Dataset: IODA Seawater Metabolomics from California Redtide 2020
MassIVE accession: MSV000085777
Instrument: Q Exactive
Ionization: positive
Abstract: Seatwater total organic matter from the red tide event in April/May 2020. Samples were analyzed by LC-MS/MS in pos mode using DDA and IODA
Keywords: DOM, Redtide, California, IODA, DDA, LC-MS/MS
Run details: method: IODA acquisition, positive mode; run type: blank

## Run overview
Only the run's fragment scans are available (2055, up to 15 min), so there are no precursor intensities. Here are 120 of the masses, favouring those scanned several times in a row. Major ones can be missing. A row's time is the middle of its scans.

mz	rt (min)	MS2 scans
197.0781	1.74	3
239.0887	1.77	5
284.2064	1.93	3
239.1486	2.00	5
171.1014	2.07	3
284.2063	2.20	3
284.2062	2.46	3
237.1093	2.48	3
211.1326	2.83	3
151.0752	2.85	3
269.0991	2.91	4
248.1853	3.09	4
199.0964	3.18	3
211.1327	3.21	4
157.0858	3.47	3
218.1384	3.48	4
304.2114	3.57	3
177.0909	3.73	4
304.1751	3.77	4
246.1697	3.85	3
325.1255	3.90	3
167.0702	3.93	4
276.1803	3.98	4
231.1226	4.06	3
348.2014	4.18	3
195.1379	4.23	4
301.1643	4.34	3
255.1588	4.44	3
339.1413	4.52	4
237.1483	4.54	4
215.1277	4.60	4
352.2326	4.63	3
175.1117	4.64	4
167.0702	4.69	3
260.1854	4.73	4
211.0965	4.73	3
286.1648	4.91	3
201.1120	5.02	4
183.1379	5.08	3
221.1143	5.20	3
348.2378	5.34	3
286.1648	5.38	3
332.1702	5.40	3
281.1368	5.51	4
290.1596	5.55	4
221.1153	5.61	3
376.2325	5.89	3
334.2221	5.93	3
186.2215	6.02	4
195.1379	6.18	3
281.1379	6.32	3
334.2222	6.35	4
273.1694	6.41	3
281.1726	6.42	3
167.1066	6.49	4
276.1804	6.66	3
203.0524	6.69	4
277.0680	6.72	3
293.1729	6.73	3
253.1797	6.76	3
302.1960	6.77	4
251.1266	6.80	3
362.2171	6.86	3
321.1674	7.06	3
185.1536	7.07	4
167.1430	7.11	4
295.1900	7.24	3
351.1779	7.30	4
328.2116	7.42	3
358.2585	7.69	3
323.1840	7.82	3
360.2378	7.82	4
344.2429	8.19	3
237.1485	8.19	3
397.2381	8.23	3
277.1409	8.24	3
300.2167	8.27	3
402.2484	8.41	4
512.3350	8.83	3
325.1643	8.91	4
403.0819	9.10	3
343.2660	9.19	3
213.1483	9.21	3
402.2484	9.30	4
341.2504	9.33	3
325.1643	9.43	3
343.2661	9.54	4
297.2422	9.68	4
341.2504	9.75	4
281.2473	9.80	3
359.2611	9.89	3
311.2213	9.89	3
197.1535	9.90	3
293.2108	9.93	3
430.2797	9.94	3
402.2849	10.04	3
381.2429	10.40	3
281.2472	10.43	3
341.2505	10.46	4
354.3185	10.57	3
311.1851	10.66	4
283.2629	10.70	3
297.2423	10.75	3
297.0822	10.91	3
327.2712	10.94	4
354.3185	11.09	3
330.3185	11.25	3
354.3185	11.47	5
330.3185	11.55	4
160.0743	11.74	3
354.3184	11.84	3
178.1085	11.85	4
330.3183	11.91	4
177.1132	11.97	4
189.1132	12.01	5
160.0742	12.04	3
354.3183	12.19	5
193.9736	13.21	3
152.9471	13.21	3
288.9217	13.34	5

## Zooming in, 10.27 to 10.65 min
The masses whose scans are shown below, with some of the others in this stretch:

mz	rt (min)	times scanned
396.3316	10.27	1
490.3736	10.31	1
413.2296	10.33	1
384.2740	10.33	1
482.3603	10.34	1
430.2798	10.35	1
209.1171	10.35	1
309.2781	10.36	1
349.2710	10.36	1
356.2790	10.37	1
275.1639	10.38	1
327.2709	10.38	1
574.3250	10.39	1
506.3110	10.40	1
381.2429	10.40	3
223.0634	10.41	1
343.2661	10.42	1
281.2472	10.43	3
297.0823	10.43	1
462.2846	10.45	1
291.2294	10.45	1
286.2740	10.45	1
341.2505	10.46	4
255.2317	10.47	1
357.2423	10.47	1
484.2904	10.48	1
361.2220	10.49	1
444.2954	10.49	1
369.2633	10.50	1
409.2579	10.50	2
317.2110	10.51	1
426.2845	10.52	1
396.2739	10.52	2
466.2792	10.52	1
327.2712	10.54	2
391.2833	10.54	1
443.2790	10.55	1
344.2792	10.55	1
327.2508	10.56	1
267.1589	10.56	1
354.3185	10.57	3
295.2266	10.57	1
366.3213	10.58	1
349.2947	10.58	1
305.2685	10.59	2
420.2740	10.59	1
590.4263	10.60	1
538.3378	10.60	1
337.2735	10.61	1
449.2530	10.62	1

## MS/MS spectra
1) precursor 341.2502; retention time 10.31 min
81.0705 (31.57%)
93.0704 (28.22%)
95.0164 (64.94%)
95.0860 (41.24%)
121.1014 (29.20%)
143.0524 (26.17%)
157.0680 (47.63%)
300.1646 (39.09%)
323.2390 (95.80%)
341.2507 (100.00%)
Fragments with one fitting formula: 95.0860 C7H11+, 93.0704 C7H9+, 81.0705 C6H9+.

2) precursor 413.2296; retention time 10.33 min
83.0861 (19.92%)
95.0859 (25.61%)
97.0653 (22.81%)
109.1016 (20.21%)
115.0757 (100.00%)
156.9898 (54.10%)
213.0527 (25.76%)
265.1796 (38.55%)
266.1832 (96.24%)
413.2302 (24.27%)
Fragments with one fitting formula: 115.0757 C6H11O2+, 109.1016 C8H13+, 97.0653 C6H9O+, 95.0859 C7H11+, 83.0861 C6H11+.

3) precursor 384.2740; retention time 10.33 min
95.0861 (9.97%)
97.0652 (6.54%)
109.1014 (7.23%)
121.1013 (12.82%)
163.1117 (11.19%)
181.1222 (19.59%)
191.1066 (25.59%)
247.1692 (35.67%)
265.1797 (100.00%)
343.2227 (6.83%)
C21H38NO5+; most likely C21H34O5 as [M+NH4]+. No structure assigned. Estimated probability 0.97.
Fragment ions: 95.0861 = C7H11+; 97.0652 = C6H9O+; 109.1014 = C8H13+; 163.1117 = C11H15O+; 181.1222 = C11H17O2+; 191.1066 = C12H15O2+; 265.1797 = C16H25O3+ (loss of C5H13NO2)

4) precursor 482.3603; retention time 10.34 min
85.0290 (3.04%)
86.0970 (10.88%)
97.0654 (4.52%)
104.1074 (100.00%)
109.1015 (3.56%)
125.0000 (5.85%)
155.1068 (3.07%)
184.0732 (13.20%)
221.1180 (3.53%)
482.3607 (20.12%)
Probably LPC O-16:0, C24H52NO6P, as [M+H]+. Estimated probability 0.81.
Fragment ions: 86.0970 = C5H12N+; 97.0654 = C6H9O+; 104.1074 = C5H14NO+; 125.0000 = C2H6O4P+; 184.0732 = C5H15NO4P+; 482.3607 = precursor

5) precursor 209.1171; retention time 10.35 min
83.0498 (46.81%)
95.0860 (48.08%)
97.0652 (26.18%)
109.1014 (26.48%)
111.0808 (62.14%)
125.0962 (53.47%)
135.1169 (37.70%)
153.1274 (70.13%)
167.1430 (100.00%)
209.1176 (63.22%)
The ion is C12H17O3+. Estimated probability 0.99.
Fragment ions: 83.0498 = C5H7O+ (loss of C7H10O2); 95.0860 = C7H11+ (loss of C5H6O3); 97.0652 = C6H9O+ (loss of C6H8O2); 109.1014 = C8H13+ (loss of C4H4O3); 111.0808 = C7H11O+ (loss of C5H6O2); 125.0962 = C8H13O+ (loss of C4H4O2); 135.1169 = C10H15+ (loss of C2H2O3); 153.1274 = C10H17O+ (loss of C2O2); 209.1176 = precursor

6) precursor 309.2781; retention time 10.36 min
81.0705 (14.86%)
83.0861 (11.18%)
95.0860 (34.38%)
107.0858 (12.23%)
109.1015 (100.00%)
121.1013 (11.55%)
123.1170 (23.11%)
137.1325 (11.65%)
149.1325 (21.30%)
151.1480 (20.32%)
C20H37O2+; most likely C20H36O2 as [M+H]+. No structure assigned. Estimated probability 0.95.
Fragment ions: 81.0705 = C6H9+; 83.0861 = C6H11+; 95.0860 = C7H11+; 107.0858 = C8H11+; 109.1015 = C8H13+; 123.1170 = C9H15+ (loss of C11H22O2); 137.1325 = C10H17+ (loss of C10H20O2); 149.1325 = C11H17+ (loss of C9H20O2); 151.1480 = C11H19+ (loss of C9H18O2)

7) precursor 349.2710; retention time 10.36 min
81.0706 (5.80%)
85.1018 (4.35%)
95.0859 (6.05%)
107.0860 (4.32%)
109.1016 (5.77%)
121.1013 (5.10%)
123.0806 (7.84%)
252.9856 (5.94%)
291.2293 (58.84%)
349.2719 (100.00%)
C20H38NaO3+; most likely C20H38O3 as [M+Na]+. No structure assigned. Estimated probability 0.83.
Fragment ions: 81.0706 = C6H9+; 85.1018 = C6H13+; 95.0859 = C7H11+; 107.0860 = C8H11+; 109.1016 = C8H13+; 291.2293 = C17H32NaO2+ (loss of C3H6O); 349.2719 = precursor

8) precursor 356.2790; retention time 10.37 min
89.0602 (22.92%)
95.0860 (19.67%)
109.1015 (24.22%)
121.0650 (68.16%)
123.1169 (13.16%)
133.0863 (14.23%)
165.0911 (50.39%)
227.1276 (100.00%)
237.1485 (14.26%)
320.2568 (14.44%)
C20H38NO4+; most likely C20H34O4 as [M+NH4]+. No structure assigned. Estimated probability 0.74.
Fragment ions: 95.0860 = C7H11+; 109.1015 = C8H13+; 121.0650 = C8H9O+; 123.1169 = C9H15+; 165.0911 = C10H13O2+; 227.1276 = C12H19O4+ (loss of C8H19N)
Ranked candidates for C20H34O4 [M+NH4]+: 0.16 aphidicolin, CC1(CO)C(O)CCC2(C)C1CCC1CC3CC12CCC3(O)CO; 0.04 Sterebin E, CC(C=CC1C(C)(O)C(O)C(O)C2C(C)(C)CCCC21C)=CCO; 0.80 not listed

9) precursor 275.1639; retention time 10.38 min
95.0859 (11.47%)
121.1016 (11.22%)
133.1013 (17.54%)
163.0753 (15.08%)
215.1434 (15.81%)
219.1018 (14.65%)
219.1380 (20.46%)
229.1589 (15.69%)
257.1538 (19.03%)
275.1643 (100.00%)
The ion is C17H23O3+. Estimated probability 1.00.
Fragment ions: 95.0859 = C7H11+ (loss of C10H12O3); 163.0753 = C10H11O2+ (loss of C7H12O); 215.1434 = C15H19O+ (loss of C2H4O2); 219.1018 = C13H15O3+ (loss of C4H8); 219.1380 = C14H19O2+ (loss of C3H4O); 229.1589 = C16H21O+ (loss of CH2O2); 257.1538 = C17H21O2+ (loss of H2O); 275.1643 = precursor

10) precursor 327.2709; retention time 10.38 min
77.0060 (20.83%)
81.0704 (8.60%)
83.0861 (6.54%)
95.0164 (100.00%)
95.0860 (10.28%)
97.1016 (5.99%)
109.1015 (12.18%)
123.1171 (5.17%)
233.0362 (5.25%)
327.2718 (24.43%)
Fragments with one fitting formula: 123.1171 C9H15+, 109.1015 C8H13+, 97.1016 C7H13+, 95.0860 C7H11+, 83.0861 C6H11+, 81.0704 C6H9+.

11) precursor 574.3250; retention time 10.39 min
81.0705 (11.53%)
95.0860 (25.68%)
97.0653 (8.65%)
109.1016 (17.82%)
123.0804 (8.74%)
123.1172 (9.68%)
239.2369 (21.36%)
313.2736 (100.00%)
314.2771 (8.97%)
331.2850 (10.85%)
Tentatively the lipid SQMG 16:0 (C25H48O11S, [M+NH4]+). Estimated probability 0.57.
Fragment ions: 81.0705 = C6H9+; 95.0860 = C7H11+; 97.0653 = C6H9O+; 109.1016 = C8H13+; 123.1172 = C9H15+; 239.2369 = C16H31O+; 313.2736 = C19H37O3+; 331.2850 = C19H39O4+

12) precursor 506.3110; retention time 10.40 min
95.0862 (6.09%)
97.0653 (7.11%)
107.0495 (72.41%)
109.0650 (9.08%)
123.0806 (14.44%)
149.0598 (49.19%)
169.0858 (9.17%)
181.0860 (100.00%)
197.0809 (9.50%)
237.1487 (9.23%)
C28H44NO7+; most likely C28H40O7 as [M+NH4]+. No structure assigned. Estimated probability 0.73.
Fragment ions: 95.0862 = C7H11+; 97.0653 = C6H9O+; 107.0495 = C7H7O+; 109.0650 = C7H9O+; 149.0598 = C9H9O2+; 169.0858 = C9H13O3+; 181.0860 = C10H13O3+; 197.0809 = C10H13O4+; 237.1487 = C14H21O3+

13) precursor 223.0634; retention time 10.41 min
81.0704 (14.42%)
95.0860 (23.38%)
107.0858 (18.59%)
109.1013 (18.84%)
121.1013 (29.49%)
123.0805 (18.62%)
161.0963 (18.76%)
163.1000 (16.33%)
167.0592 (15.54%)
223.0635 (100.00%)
Fragments with one fitting formula: 107.0858 C8H11+, 95.0860 C7H11+, 81.0704 C6H9+.

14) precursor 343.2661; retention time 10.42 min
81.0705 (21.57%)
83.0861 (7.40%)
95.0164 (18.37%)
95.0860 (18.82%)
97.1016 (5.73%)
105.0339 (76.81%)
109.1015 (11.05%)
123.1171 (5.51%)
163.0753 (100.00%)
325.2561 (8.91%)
Formula candidates: C20H39O2S+, score 0.59. Under C20H39O2S+: assigned product ions: 325.2561 C20H37OS+, 123.1171 C9H15+, 109.1015 C8H13+, 97.1016 C7H13+, 95.0860 C7H11+, 95.0164 C2H7O2S+, 83.0861 C6H11+, 81.0705 C6H9+.

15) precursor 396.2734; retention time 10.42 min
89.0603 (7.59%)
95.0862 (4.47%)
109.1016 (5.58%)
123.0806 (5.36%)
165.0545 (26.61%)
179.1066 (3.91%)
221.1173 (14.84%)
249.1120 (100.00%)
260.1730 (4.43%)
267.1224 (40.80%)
Fragments with one fitting formula: 109.1016 C8H13+, 89.0603 C4H9O2+. Formula candidates: C22H38NO5+, score 0.31.

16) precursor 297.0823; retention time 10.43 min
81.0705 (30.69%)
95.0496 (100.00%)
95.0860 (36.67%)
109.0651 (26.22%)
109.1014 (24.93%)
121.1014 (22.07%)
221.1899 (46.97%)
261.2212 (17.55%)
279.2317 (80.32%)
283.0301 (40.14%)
Fragments with one fitting formula: 95.0860 C7H11+, 95.0496 C6H7O+, 81.0705 C6H9+.

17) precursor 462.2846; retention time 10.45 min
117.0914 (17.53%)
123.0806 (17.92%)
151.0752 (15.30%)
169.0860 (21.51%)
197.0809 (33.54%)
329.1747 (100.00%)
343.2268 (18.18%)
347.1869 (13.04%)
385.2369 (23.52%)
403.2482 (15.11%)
C26H40NO6+; most likely C26H36O6 as [M+NH4]+. No structure assigned. Estimated probability 0.81.
Fragment ions: 117.0914 = C6H13O2+; 151.0752 = C9H11O2+; 169.0860 = C9H13O3+; 197.0809 = C10H13O4+; 329.1747 = C20H25O4+ (loss of C6H15NO2); 343.2268 = C22H31O3+ (loss of C4H9NO3); 347.1869 = C20H27O5+ (loss of C6H13NO); 385.2369 = C24H33O4+ (loss of C2H7NO2); 403.2482 = C24H35O5+ (loss of C2H5NO)

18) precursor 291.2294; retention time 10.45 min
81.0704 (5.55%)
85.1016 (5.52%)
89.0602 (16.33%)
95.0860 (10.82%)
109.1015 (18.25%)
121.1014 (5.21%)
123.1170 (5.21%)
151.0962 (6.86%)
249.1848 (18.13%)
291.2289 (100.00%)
C17H32NaO2+; most likely C17H32O2 as [M+Na]+. No structure assigned. Another ion of the same compound would help confirm this. Estimated probability 0.90.
Fragment ions: 81.0704 = C6H9+; 85.1016 = C6H13+; 95.0860 = C7H11+ (loss of C10H21NaO2); 109.1015 = C8H13+ (loss of C9H19NaO2); 123.1170 = C9H15+ (loss of C8H17NaO2); 291.2289 = precursor

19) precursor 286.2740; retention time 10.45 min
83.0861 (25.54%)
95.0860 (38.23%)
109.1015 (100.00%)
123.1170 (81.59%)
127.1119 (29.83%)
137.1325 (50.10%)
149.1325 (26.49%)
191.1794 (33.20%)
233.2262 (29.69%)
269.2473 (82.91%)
Elutes with scan 18, and the two masses fit one molecule, C17H32O2, as [M+Na]+ there and [M+NH4]+ here. The ion is then C17H36NO2+.
Fragment ions: 83.0861 = C6H11+; 95.0860 = C7H11+; 109.1015 = C8H13+; 123.1170 = C9H15+; 127.1119 = C8H15O+ (loss of C9H21NO); 137.1325 = C10H17+; 149.1325 = C11H17+; 191.1794 = C14H23+; 233.2262 = C17H29+ (loss of 2 H2O + NH3); 269.2473 = C17H33O2+ (loss of NH3)

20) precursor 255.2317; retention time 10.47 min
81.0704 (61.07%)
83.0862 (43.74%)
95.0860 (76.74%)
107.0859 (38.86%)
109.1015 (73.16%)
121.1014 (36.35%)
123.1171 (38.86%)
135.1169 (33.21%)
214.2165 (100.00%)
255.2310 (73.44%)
The ion is C16H31O2+. Estimated probability 1.00.
Fragment ions: 81.0704 = C6H9+ (loss of C10H22O2); 83.0862 = C6H11+ (loss of C10H20O2); 95.0860 = C7H11+ (loss of C9H20O2); 107.0859 = C8H11+; 109.1015 = C8H13+ (loss of C8H18O2); 123.1171 = C9H15+ (loss of C7H16O2); 135.1169 = C10H15+; 255.2310 = precursor

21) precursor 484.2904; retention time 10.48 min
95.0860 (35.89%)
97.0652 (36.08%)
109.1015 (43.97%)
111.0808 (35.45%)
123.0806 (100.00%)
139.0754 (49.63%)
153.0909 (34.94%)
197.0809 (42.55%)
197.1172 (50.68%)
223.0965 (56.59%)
C25H42NO8+; most likely C25H38O8 as [M+NH4]+. No structure assigned. Estimated probability 0.86.
Fragment ions: 95.0860 = C7H11+; 97.0652 = C6H9O+; 109.1015 = C8H13+; 111.0808 = C7H11O+; 139.0754 = C8H11O2+; 153.0909 = C9H13O2+; 197.0809 = C10H13O4+; 197.1172 = C11H17O3+; 223.0965 = C12H15O4+

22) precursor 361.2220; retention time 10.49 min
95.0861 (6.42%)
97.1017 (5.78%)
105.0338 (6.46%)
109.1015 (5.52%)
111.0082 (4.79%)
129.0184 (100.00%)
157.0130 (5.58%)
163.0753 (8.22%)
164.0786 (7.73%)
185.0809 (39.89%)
[M+H]+ of C18H32O7: Tributyl citrate, CCCCOC(=O)CC(O)(CC(=O)OCCCC)C(=O)OCCCC, or an isomer much like it. Estimated probability 0.97.
Fragment ions: 95.0861 = C7H11+; 97.1017 = C7H13+; 105.0338 = C7H5O+; 109.1015 = C8H13+; 111.0082 = C5H3O3+; 129.0184 = C5H5O4+; 157.0130 = C6H5O5+; 163.0753 = C10H11O2+; 185.0809 = C9H13O4+ (loss of C9H20O3)
Ranked candidates for C18H32O7 [M+H]+: 0.38 Tributyl citrate, CCCCOC(=O)CC(O)(CC(=O)OCCCC)C(=O)OCCCC; 0.10 dibutyl 2-(1-butylperoxyethenyl)-2-hydroxybutanedioate, C=C(OOCCCC)C(O)(CC(=O)OCCCC)C(=O)OCCCC; 0.07 tris(2-methylpropyl) 2-hydroxypropane-1,2,3-tricarboxylate, CC(C)COC(=O)CC(O)(CC(=O)OCC(C)C)C(=O)OCC(C)C; 0.45 not listed

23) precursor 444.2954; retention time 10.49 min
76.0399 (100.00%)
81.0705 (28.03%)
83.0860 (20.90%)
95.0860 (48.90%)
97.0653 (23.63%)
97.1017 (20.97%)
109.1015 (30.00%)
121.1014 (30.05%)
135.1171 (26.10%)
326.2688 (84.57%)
C23H42NO7+; most likely C23H41NO7 as [M+H]+. No structure assigned. Estimated probability 0.97.
Fragment ions: 76.0399 = C2H6NO2+; 81.0705 = C6H9+; 83.0860 = C6H11+; 95.0860 = C7H11+; 97.0653 = C6H9O+; 97.1017 = C7H13+; 109.1015 = C8H13+; 135.1171 = C10H15+; 326.2688 = C19H36NO3+ (loss of C4H6O4)

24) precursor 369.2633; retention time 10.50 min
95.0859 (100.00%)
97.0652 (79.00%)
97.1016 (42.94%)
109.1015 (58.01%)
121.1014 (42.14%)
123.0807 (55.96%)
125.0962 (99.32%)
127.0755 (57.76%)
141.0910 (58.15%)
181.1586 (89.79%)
C21H37O5+; most likely C21H36O5 as [M+H]+. No structure assigned. Estimated probability 0.84.
Fragment ions: 95.0859 = C7H11+; 97.0652 = C6H9O+; 97.1016 = C7H13+; 109.1015 = C8H13+; 125.0962 = C8H13O+; 127.0755 = C7H11O2+; 141.0910 = C8H13O2+; 181.1586 = C12H21O+ (loss of C9H16O4)

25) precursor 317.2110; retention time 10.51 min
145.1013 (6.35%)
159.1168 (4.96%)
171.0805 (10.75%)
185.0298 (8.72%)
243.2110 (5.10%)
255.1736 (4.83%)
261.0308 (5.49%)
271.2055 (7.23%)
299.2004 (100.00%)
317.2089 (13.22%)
The ion is C20H29O3+. Estimated probability 0.99.
Fragment ions: 145.1013 = C11H13+ (loss of C9H16O3); 159.1168 = C12H15+ (loss of C8H14O3); 171.0805 = C12H11O+ (loss of C8H18O2); 243.2110 = C18H27+ (loss of C2H2O3); 271.2055 = C19H27O+ (loss of CH2O2); 299.2004 = C20H27O2+ (loss of H2O); 317.2089 = precursor

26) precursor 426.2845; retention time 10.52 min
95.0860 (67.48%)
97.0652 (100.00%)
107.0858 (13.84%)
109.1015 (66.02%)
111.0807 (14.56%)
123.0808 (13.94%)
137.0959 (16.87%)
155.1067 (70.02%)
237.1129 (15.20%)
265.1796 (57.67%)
Tentative composition C23H40NO6+. Estimated probability 0.84.
Fragment ions: 95.0860 = C7H11+; 97.0652 = C6H9O+; 107.0858 = C8H11+; 109.1015 = C8H13+; 111.0807 = C7H11O+; 155.1067 = C9H15O2+; 237.1129 = C13H17O4+ (loss of C10H23NO2); 265.1796 = C16H25O3+ (loss of C7H15NO3)

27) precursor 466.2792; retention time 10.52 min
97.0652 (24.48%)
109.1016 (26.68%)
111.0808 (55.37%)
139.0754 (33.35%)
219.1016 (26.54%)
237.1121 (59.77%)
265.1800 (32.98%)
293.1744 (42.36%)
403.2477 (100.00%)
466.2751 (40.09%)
C25H40NO7+; most likely C25H36O7 as [M+NH4]+. No structure assigned. Estimated probability 0.82.
Fragment ions: 97.0652 = C6H9O+; 109.1016 = C8H13+; 111.0808 = C7H11O+; 139.0754 = C8H11O2+; 219.1016 = C13H15O3+; 237.1121 = C13H17O4+; 265.1800 = C16H25O3+; 293.1744 = C17H25O4+ (loss of C8H15NO3); 403.2477 = C24H35O5+ (loss of CH5NO2)

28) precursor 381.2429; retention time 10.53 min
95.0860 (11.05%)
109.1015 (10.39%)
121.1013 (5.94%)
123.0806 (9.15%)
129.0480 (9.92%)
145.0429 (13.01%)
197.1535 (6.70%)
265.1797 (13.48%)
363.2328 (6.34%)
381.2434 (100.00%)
Tentative composition C25H33O3+. Estimated probability 0.56.
Fragment ions: 95.0860 = C7H11+; 109.1015 = C8H13+; 197.1535 = C12H21O2+ (loss of C13H12O); 265.1797 = C16H25O3+ (loss of C9H8); 363.2328 = C25H31O2+ (loss of H2O); 381.2434 = precursor

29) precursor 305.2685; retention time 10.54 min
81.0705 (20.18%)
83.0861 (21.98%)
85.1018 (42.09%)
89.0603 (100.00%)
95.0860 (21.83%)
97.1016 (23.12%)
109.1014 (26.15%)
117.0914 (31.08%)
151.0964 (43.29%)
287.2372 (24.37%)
Tentative composition C17H37O4+. Another ion of the same compound would help confirm this. Estimated probability 0.55.
Fragment ions: 81.0705 = C6H9+; 83.0861 = C6H11+; 85.1018 = C6H13+; 95.0860 = C7H11+; 97.1016 = C7H13+; 109.1014 = C8H13+; 117.0914 = C6H13O2+ (loss of C11H24O2); 151.0964 = C6H15O4+ (loss of C11H22)

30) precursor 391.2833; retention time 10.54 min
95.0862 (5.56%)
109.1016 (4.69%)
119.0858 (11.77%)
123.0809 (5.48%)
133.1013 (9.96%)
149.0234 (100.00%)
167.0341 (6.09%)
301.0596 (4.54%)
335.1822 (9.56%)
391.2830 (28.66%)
The ion is C24H39O4+. Estimated probability 1.00. Class: Benzene and substituted derivatives.
Fragment ions: 95.0862 = C7H11+; 109.1016 = C8H13+; 119.0858 = C9H11+; 149.0234 = C8H5O3+; 167.0341 = C8H7O4+; 391.2830 = precursor

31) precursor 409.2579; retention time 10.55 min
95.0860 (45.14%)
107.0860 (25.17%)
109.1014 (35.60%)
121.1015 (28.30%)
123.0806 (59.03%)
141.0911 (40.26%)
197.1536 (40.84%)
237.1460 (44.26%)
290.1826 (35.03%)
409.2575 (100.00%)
Tentative composition C23H37O6+. Another ion of the same compound would help confirm this. Estimated probability 0.78.
Fragment ions: 95.0860 = C7H11+; 107.0860 = C8H11+; 109.1014 = C8H13+; 141.0911 = C8H13O2+; 197.1536 = C12H21O2+; 409.2575 = precursor

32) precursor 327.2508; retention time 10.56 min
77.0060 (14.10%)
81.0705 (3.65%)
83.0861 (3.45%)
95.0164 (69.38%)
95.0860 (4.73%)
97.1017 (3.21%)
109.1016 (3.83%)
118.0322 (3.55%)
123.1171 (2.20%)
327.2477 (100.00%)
Fragments with one fitting formula: 109.1016 C8H13+, 95.0860 C7H11+, 81.0705 C6H9+.

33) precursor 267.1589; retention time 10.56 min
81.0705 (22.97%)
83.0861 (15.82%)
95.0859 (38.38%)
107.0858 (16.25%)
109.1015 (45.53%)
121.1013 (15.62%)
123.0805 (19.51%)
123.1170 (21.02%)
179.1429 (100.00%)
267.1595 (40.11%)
The ion is C15H23O4+. Estimated probability 1.00.
Fragment ions: 81.0705 = C6H9+ (loss of C9H14O4); 83.0861 = C6H11+ (loss of C9H12O4); 95.0859 = C7H11+ (loss of C8H12O4); 107.0858 = C8H11+ (loss of C7H12O4); 109.1015 = C8H13+ (loss of C7H10O4); 123.1170 = C9H15+ (loss of C6H8O4); 179.1429 = C12H19O+ (loss of C3H4O3); 267.1595 = precursor

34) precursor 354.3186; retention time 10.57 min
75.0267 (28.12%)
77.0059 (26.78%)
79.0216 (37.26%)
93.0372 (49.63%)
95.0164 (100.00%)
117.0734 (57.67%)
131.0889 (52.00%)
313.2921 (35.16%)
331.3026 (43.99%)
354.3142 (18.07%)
No annotation.

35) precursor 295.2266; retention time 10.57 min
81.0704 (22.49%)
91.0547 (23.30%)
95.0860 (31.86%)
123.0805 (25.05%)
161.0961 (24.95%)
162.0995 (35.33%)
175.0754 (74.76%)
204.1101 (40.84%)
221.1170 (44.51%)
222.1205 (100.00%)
C18H31O3+; most likely C18H30O3 as [M+H]+. No structure assigned.

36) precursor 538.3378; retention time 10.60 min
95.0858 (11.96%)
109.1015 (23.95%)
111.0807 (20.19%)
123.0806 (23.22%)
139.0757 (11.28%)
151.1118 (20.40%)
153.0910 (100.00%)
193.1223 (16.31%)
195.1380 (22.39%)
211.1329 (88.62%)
C29H48NO8+; most likely C29H44O8 as [M+NH4]+. No structure assigned. Estimated probability 0.72.
Fragment ions: 95.0858 = C7H11+; 109.1015 = C8H13+; 111.0807 = C7H11O+; 139.0757 = C8H11O2+; 151.1118 = C10H15O+; 153.0910 = C9H13O2+; 193.1223 = C12H17O2+; 195.1380 = C12H19O2+; 211.1329 = C12H19O3+

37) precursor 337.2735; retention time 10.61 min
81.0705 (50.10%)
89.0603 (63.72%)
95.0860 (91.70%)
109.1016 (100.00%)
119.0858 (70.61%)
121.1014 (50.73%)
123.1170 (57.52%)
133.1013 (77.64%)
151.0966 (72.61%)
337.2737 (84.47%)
C21H37O3+; most likely C21H36O3 as [M+H]+. No structure assigned. Estimated probability 0.84.
Fragment ions: 81.0705 = C6H9+; 95.0860 = C7H11+; 109.1016 = C8H13+; 119.0858 = C9H11+; 123.1170 = C9H15+; 337.2737 = precursor
Ranked candidates for C21H36O3 [M+H]+: 0.45 Pregnanetriol, CC(O)C1(O)CCC2C3CCC4CC(O)CCC4(C)C3CCC21C; 0.08 COC(=O)C1(C)CCCC2(C)C3CCC(O)(C(C)C)CC3CCC12; 0.03 COC12CCC3C(C)(C(=O)O)CCCC3(C)C1CCC(C(C)C)C2; 0.03 CC1=CCC2C(C)(C)C(O)CCC2(C)C1CCC(C)CCOC=O; 0.41 not listed

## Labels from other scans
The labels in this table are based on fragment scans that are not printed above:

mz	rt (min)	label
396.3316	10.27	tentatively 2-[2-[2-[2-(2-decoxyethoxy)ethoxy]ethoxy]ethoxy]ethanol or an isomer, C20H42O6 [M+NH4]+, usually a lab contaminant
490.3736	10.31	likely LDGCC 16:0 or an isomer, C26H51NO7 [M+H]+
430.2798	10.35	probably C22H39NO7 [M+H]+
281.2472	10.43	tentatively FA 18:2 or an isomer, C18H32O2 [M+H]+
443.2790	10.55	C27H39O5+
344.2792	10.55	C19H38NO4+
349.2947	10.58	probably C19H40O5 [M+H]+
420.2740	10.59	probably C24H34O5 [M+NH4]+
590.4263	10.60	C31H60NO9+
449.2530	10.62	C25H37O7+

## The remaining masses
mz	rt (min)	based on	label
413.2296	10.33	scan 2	unlabelled
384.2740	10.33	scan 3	probably C21H34O5 [M+NH4]+
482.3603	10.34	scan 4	likely LPC O-16:0, C24H52NO6P [M+H]+
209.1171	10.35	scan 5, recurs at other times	C12H17O3+ (perhaps background, or a peak's tail)
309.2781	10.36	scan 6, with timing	probably [M+H-H2O]+ of the molecule that gives 349.2710 (C20H38O3)
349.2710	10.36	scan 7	probably C20H38O3 [M+Na]+
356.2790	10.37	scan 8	probably C20H34O4 [M+NH4]+
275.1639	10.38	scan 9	C17H23O3+
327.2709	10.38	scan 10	unlabelled
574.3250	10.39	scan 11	tentatively SQMG 16:0, C25H48O11S [M+NH4]+
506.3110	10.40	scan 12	probably C28H40O7 [M+NH4]+
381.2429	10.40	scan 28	tentatively C25H33O3+
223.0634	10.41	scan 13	unlabelled
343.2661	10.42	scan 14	unlabelled
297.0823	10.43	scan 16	unlabelled
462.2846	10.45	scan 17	probably C26H36O6 [M+NH4]+
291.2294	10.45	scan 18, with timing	probably [M+Na]+ of the molecule that gives 286.2740 (C17H32O2)
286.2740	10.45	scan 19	probably C17H32O2 [M+NH4]+
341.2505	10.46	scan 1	unlabelled
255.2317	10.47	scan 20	C16H31O2+
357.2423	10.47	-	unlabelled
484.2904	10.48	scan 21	probably C25H38O8 [M+NH4]+
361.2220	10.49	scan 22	Tributyl citrate or an isomer, C18H32O7 [M+H]+, usually a lab contaminant
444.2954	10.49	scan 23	probably C23H41NO7 [M+H]+
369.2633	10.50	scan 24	probably C21H36O5 [M+H]+
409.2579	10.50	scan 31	tentatively C23H37O6+
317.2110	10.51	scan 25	C20H29O3+
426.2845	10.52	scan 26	tentatively C23H40NO6+
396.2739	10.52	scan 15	unlabelled
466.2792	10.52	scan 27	probably C25H36O7 [M+NH4]+
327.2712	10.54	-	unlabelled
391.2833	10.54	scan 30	C24H39O4+
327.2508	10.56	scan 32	unlabelled
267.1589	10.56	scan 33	C15H23O4+
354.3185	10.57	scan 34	unlabelled
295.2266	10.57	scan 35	probably C18H30O3 [M+H]+
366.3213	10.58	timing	probably [M+NH4]+ of the molecule that gives 349.2947 (C19H40O5)
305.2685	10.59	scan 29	tentatively C17H37O4+
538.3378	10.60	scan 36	probably C29H44O8 [M+NH4]+
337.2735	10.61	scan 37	probably C21H36O3 [M+H]+

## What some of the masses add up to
- At 10.36 min, 2 masses probably come from one molecule, C20H38O3: 349.2710 [M+Na]+ and 309.2781 [M+H-H2O]+.
- At 10.45 min, 2 masses probably come from one molecule, C17H32O2: 286.2740 [M+NH4]+ and 291.2294 [M+Na]+.
- At 10.58 min, 2 masses probably come from one molecule, C19H40O5: 349.2947 [M+H]+ and 366.3213 [M+NH4]+.